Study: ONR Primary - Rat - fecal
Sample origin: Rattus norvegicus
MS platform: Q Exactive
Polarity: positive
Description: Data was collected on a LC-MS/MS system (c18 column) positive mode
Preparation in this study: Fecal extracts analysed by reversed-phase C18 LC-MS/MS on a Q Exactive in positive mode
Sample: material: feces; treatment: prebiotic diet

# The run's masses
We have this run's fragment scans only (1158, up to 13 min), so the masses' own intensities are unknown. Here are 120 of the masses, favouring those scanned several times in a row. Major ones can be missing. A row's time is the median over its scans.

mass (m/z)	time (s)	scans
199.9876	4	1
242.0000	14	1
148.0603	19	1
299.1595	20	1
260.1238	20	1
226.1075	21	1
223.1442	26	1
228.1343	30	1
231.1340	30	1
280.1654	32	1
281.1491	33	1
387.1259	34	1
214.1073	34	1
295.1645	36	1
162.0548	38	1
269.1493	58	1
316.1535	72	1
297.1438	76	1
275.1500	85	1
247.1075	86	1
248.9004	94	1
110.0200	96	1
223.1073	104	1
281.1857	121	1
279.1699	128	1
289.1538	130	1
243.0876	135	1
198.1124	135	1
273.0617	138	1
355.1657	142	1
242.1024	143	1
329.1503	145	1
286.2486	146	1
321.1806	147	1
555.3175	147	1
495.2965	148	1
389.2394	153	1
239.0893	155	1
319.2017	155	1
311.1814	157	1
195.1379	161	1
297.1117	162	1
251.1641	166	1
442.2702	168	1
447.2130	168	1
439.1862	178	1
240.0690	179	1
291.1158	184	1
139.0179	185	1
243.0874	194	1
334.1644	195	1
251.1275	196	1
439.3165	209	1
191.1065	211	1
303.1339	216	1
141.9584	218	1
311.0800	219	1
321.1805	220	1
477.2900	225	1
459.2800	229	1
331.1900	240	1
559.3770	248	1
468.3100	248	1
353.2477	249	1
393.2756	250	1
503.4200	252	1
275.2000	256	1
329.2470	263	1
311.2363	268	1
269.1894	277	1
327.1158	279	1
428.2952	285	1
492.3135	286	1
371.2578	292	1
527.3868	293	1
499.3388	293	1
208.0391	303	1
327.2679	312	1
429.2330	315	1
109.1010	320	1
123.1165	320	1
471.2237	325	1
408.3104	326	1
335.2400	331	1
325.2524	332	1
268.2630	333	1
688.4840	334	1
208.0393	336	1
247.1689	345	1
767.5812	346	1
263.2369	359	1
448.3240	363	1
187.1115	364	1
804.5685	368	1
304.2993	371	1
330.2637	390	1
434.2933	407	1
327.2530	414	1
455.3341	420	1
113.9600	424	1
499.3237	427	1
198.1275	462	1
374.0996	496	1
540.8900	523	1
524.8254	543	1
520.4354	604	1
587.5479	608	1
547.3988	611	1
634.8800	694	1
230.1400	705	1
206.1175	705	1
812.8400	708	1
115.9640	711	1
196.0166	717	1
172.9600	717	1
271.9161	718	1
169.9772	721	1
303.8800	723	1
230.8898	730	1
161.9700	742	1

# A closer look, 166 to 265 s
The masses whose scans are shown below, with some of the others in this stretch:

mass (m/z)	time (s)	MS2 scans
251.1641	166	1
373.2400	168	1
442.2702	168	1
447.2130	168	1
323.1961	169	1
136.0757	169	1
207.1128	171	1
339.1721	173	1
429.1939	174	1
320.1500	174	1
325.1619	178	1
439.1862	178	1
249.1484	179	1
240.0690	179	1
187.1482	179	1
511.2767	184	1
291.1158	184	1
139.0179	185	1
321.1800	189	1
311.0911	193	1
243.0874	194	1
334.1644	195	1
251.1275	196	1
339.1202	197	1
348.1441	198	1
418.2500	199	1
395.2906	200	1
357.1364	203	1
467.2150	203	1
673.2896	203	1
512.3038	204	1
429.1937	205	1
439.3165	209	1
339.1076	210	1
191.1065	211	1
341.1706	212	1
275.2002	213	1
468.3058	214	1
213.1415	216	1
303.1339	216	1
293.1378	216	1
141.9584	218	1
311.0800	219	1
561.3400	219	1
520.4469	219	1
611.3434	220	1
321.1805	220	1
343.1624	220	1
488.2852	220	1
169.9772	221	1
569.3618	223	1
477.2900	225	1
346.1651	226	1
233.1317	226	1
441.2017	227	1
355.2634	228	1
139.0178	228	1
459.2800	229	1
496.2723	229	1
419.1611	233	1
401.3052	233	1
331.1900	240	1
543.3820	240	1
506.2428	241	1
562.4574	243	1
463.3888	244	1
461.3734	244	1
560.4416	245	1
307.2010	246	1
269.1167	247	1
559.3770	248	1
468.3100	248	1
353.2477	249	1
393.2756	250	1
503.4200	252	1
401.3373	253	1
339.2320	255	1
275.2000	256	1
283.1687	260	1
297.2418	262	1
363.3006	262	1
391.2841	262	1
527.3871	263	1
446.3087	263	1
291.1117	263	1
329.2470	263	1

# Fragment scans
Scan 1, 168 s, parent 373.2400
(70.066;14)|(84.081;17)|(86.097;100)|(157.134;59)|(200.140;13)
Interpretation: By mass alone: 157.134 C8H17N2O+, 86.097 C5H12N+, 84.081 C5H10N+, 70.066 C4H8N+. Often a marker: 86.097 (leucine or isoleucine immonium), 84.081 (lysine or pipecolate immonium); isomers are possible.

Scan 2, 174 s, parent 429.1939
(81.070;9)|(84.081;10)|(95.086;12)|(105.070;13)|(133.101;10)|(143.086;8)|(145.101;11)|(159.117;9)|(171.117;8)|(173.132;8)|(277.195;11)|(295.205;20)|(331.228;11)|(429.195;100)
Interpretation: By mass alone: 145.101 C11H13+, 133.101 C10H13+, 105.070 C8H9+, 95.086 C7H11+, 84.081 C5H10N+. Often a marker: 84.081 (lysine or pipecolate immonium); isomers are possible.

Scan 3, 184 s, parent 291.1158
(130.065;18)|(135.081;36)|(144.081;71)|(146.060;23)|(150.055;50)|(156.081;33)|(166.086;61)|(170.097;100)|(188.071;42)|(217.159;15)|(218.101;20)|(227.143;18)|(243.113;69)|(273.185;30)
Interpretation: Mass differences fit CH4S to 243.113. Ion C15H19N2O2S+, likely [M+H]+ of C15H18N2O2S; structure open.
Ranked candidates for C15H18N2O2S [M+H]+: CSCCC1NC(C(=O)O)Cc2c1[nH]c1ccccc21 (in silico) 0.19 | not listed 0.81

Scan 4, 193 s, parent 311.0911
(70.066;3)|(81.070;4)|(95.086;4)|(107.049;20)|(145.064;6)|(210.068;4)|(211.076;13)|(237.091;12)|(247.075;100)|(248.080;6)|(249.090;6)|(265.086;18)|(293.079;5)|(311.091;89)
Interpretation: Fragments: 265.086 C17H13O3+, 247.075 C17H11O2+, 211.076 C14H11O2+, 107.049 C7H7O+. Ion C18H15O5+, likely [M+H]+ of C18H14O5; structure open.

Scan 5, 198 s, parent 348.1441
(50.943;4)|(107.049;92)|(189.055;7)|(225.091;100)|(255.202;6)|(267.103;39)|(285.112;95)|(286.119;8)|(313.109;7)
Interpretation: Assigned ions: 285.112 C17H17O4+, 225.091 C15H13O2+. Ion C18H22NO6+, likely [M+NH4]+ of C18H18O6; structure open.

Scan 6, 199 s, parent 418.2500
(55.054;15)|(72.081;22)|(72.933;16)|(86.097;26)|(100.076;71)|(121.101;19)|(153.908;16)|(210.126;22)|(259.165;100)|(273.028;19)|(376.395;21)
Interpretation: By mass alone: 121.101 C9H13+, 100.076 C5H10NO+, 86.097 C5H12N+, 72.081 C4H10N+, 55.054 C4H7+. Often a marker: 86.097 (leucine or isoleucine immonium); isomers are possible.

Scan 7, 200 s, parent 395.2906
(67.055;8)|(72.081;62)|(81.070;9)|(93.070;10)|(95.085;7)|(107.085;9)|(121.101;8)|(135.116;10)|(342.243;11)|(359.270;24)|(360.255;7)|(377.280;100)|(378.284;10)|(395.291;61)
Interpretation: Ion C22H39N2O4+, likely [M+H]+ of C22H38N2O4; structure open.

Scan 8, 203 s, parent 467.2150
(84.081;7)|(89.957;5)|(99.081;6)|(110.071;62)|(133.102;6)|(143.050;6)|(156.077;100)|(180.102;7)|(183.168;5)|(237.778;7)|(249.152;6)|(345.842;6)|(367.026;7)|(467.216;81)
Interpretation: The ion is C24H32N2NaO6+. This ion alone may not settle the call.

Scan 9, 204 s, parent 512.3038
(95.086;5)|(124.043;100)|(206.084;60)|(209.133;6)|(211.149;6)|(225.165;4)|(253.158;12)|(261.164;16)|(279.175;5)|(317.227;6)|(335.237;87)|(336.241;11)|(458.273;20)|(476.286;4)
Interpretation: Assigned product ions: 335.237 C24H31O+, 206.084 C8H16NO3S+, 124.043 C3H10NO2S+. Ion C27H46NO6S+, likely [M+H]+ of C27H45NO6S; structure open. Likely class: Steroids and steroid derivatives.
Ranked candidates for C27H45NO6S [M+H]+: CC(CCC(=O)NCCS(C)(=O)=O)C1CCC2C3C(=O)CC4CC(O)CCC4(C)C3CC(O)C12C (in silico) 0.18 | not listed 0.82

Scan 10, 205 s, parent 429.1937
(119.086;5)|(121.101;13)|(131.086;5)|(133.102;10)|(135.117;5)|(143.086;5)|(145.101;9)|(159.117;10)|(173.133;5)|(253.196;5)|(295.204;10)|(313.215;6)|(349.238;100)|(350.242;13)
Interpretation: Mass differences fit SO3 to 349.238. Ion C21H33O7S+, likely [M+H]+ of C21H32O7S; structure open. Likely class: Steroids and steroid derivatives.

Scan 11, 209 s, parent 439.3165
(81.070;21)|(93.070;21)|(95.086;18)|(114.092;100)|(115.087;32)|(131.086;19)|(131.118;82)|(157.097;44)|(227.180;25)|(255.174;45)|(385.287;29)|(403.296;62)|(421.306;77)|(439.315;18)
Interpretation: Ion C24H43N2O5+, likely [M+H]+ of C24H42N2O5; structure open.

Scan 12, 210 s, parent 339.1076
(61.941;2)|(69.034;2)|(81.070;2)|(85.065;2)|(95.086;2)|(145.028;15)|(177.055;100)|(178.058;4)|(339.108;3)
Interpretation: Mass differences fit C6H10O5 to 177.055. The ion is C16H19O8+. Likely class: Cinnamic acids and derivatives. A better scan would help confirm this.

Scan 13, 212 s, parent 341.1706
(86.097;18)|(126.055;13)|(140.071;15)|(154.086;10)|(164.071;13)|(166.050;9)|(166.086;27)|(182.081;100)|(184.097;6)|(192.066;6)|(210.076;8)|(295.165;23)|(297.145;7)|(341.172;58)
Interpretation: The ion is C16H25N2O6+. Likely class: Carboxylic acids and derivatives.

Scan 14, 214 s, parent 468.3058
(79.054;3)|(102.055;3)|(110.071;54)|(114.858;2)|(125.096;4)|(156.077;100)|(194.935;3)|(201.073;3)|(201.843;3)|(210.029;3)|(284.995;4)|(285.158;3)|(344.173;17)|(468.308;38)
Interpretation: Assigned ions: 156.077 C6H10N3O2+, 110.071 C5H8N3+. Ion C24H42N3O6+, likely [M+H]+ of C24H41N3O6; structure open. Likely class: Carboxylic acids and derivatives.

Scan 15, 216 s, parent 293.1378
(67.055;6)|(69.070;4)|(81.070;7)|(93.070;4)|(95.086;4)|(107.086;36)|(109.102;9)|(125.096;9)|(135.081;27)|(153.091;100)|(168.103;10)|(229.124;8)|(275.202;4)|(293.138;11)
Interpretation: Peaks explained: 153.091 C9H13O2+, 135.081 C9H11O+, 107.086 C8H11+. Ion C16H21O5+, likely [M+H]+ of C16H20O5; structure open.

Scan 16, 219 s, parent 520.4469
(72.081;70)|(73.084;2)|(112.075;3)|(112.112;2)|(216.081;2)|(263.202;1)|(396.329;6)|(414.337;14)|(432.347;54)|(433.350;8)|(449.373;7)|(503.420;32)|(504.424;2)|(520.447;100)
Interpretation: Assigned ions: 432.347 C27H46NO3+, 72.081 C4H10N+. Ion C31H58N3O3+, likely [M+H]+ of C31H57N3O3; structure open. Likely class: Steroids and steroid derivatives.
Ranked candidates for C31H57N3O3 [M+H]+: CC(CCC(=O)NCCCNCCCCN)C1CCC2C3CC(O)C4CC(O)CCC4(C)C3CCC12C (in silico) 0.13 | CC(CCC(=O)NCCCCNCCCN)C1CCC2C3CCC4CC(O)CCC4(C)C3CC(O)C12C (in silico) 0.06 | CC(CCC(=O)NCCCNCCCCN)C1CCC2C3C(O)CC4CC(O)CCC4(C)C3CCC12C (in silico) 0.03 | not listed 0.78

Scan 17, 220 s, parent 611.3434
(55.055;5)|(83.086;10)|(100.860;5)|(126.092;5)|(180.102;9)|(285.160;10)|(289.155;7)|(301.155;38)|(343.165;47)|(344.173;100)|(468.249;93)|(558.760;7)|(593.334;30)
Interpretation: Fragment formulas: 593.334 C33H45N4O6+, 468.249 C26H34N3O5+, 343.165 C19H23N2O4+, 301.155 C17H21N2O3+, 285.160 C17H21N2O2+, 83.086 C6H11+. Ion C33H47N4O7+, likely [M+H]+ of C33H46N4O7; structure open. Likely class: Tetrapyrroles and derivatives.

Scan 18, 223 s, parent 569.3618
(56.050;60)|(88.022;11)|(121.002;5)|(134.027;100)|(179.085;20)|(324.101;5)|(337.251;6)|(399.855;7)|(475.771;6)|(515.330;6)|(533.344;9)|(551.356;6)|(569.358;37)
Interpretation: Ion C30H53N2O6S+, likely [M+H]+ of C30H52N2O6S; structure open. Likely class: Steroids and steroid derivatives.

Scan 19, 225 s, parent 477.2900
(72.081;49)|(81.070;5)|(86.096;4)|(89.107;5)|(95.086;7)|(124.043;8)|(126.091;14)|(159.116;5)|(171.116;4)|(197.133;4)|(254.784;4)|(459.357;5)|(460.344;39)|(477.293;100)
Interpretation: Ion formula probably C20H45O12+. This ion alone may not settle the call.

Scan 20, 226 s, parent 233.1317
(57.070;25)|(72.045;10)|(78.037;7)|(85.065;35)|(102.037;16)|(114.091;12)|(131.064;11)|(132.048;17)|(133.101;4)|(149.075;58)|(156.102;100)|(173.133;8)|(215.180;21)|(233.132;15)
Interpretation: Ion C10H21N2O2S+, likely [M+H]+ of C10H20N2O2S; structure open. Likely class: Carboxylic acids and derivatives.
Ranked candidates for C10H20N2O2S [M+H]+: CCC(C)C(=O)NCCC(=O)NCCS (in silico) 0.15 | not listed 0.85

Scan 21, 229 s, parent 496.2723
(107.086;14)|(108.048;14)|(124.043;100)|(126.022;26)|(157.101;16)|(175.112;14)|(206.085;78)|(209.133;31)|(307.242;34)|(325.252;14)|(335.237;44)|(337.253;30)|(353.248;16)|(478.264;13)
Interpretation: The ion is C26H42NO6S+. Likely class: Steroids and steroid derivatives.

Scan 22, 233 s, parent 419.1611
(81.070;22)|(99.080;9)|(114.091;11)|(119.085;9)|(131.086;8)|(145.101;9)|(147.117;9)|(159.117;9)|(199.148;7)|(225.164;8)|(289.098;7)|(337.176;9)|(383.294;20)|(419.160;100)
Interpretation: By mass alone: 147.117 C11H15+, 145.101 C11H13+, 119.085 C9H11+, 99.080 C6H11O+, 81.070 C6H9+.

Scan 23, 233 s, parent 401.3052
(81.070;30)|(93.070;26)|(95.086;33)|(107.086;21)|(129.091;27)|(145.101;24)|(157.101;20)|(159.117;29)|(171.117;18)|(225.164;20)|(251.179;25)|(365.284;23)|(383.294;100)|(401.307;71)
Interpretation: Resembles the [M+H]+ spectrum of Alfaxalone (CC(=O)C1CCC2C3CCC4CC(O)CCC4(C)C3C(=O)CC12C, m/z 333.2424); the precursor differs by +C5H8. Likely C26H40O3, observed as [M+H]+. The link is tentative.

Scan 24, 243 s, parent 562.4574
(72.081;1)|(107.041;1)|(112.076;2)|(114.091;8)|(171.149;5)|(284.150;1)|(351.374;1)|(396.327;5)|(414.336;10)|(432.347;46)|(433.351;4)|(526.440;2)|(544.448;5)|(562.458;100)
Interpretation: Ion C33H60N3O4+, likely [M+H]+ of C33H59N3O4; structure open. Likely class: Steroids and steroid derivatives.
Ranked candidates for C33H59N3O4 [M+H]+: CC(=O)NCCCCNCCCNC(=O)CCC(C)C1CCC2C3CCC4CC(O)CCC4(C)C3CC(O)C12C 0.18 | CC(=O)NCCCCNCCCNC(=O)CCC(C)C1CCC2C3CC(O)C4CC(O)CCC4(C)C3CCC12C 0.15 | N-acetyl-spermidine-CDCA, CC(=O)NCCCCNCCCNC(=O)CCC(C)C1CCC2C3C(O)CC4CC(O)CCC4(C)C3CCC12C 0.11 | not listed 0.56

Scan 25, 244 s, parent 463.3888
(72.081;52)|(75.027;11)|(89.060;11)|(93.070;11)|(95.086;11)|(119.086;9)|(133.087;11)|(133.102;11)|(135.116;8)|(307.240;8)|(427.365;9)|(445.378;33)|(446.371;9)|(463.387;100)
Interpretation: Mass differences fit H2O to 445.378. By mass alone: 119.086 C9H11+, 95.086 C7H11+, 93.070 C7H9+, 89.060 C4H9O2+, 72.081 C4H10N+. Often a marker: 89.060 (polyethylene glycol unit); isomers are possible. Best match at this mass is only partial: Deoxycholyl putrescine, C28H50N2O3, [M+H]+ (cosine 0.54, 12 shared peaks).

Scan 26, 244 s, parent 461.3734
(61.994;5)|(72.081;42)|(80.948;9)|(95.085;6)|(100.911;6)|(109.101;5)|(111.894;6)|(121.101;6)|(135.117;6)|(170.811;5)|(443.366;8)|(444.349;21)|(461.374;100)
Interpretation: Fragment formulas: 444.349 C28H46NO3+, 121.101 C9H13+, 72.081 C4H10N+. The ion is C28H49N2O3+.

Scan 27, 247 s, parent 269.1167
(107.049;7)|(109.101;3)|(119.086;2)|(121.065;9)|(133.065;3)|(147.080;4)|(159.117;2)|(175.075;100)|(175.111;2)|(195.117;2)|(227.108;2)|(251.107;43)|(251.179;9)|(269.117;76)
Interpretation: The ion is C17H17O3+.

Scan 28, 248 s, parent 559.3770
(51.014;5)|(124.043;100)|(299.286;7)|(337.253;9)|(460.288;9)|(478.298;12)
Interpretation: Assigned product ions: 478.298 C27H44NO4S+, 460.288 C27H42NO3S+, 337.253 C16H37N2O3S+, 124.043 C3H10NO2S+. Ion formula probably C29H55N2O6S+.

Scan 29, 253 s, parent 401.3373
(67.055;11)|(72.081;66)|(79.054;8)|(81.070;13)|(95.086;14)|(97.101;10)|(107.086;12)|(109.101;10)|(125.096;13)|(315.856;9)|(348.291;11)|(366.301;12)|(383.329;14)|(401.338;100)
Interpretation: Assigned product ions: 95.086 C7H11+, 72.081 C4H10N+. Ion C22H45N2O4+, likely [M+H]+ of C22H44N2O4; structure open.

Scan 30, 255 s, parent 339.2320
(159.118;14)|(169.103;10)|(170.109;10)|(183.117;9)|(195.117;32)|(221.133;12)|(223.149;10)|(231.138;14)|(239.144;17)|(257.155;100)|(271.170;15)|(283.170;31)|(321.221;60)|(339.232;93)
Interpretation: Ion formula probably C23H31O2+.

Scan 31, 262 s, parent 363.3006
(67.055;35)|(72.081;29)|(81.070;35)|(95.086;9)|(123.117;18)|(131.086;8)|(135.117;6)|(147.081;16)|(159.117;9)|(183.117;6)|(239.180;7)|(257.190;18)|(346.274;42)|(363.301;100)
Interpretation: Ion C22H39N2O2+, likely [M+H]+ of C22H38N2O2; structure open.

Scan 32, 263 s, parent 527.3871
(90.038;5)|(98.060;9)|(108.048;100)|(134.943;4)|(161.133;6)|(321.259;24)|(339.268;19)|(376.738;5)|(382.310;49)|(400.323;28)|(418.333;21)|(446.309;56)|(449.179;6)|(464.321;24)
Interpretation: By mass alone: 161.133 C12H17+, 98.060 C5H8NO+. Candidate ion formulas, none certain: C29H55N2O4S+ 0.56.

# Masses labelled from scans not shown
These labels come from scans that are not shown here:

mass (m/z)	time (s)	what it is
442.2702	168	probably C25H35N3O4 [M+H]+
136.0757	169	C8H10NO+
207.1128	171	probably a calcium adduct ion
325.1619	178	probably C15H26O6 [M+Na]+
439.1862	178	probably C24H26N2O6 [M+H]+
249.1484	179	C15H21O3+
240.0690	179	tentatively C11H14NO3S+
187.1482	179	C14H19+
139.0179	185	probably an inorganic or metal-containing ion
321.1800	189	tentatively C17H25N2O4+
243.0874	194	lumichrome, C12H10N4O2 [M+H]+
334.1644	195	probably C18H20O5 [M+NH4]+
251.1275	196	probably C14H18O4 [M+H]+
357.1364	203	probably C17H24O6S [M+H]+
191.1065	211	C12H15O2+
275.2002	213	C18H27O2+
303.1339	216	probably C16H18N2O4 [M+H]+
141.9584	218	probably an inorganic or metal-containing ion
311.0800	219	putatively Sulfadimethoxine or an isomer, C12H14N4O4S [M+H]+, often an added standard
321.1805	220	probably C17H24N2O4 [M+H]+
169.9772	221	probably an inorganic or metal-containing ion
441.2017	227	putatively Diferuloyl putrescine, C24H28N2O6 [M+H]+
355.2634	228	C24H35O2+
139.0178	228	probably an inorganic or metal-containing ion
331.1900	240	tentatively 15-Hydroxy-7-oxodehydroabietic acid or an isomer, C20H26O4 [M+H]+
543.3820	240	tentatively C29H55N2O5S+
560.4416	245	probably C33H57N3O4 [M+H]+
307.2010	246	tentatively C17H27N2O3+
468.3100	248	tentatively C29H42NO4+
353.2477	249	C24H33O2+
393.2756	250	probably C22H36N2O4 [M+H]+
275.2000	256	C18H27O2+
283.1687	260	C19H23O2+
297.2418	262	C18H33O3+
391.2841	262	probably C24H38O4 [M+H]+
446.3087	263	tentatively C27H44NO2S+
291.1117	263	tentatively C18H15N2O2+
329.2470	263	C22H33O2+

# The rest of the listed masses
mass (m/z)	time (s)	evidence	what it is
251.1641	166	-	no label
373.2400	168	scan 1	no label
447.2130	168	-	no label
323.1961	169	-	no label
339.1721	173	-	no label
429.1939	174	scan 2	no label
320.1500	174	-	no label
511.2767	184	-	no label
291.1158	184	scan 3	probably C15H18N2O2S [M+H]+
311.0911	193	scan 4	probably C18H14O5 [M+H]+
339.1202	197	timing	probably [M+Na]+ of the molecule that gives 334.1644 (C18H20O5)
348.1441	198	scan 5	probably C18H18O6 [M+NH4]+
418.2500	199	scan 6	no label
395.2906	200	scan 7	probably C22H38N2O4 [M+H]+
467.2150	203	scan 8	probably C24H32N2NaO6+
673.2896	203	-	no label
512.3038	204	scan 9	probably C27H45NO6S [M+H]+
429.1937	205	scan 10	probably C21H32O7S [M+H]+
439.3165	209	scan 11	probably C24H42N2O5 [M+H]+
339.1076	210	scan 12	probably C16H19O8+
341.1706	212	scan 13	C16H25N2O6+
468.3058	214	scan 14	probably C24H41N3O6 [M+H]+
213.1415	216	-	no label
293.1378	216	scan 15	probably C16H20O5 [M+H]+
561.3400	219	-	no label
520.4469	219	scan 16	probably C31H57N3O3 [M+H]+
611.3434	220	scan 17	probably C33H46N4O7 [M+H]+
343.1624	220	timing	probably [M+Na]+ of the molecule that gives 321.1805 (C17H24N2O4)
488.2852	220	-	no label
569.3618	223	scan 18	probably C30H52N2O6S [M+H]+
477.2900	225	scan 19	tentatively C20H45O12+
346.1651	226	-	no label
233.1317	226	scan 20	probably C10H20N2O2S [M+H]+
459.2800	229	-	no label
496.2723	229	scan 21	C26H42NO6S+
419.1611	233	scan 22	no label
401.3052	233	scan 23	probably C26H40O3 [M+H]+
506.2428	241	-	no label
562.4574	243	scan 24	probably C33H59N3O4 [M+H]+
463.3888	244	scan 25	no label
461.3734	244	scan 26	C28H49N2O3+
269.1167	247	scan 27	C17H17O3+
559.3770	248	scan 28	tentatively C29H55N2O6S+
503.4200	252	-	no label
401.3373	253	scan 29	probably C22H44N2O4 [M+H]+
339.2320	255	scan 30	tentatively C23H31O2+
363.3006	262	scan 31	probably C22H38N2O2 [M+H]+
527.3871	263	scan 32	no label

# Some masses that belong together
- At 195 s, 2 masses probably come from one molecule, C18H20O5: 334.1644 [M+NH4]+ and 339.1202 [M+Na]+.
- At 220 s, 2 masses probably come from one molecule, C17H24N2O4: 321.1805 [M+H]+ and 343.1624 [M+Na]+.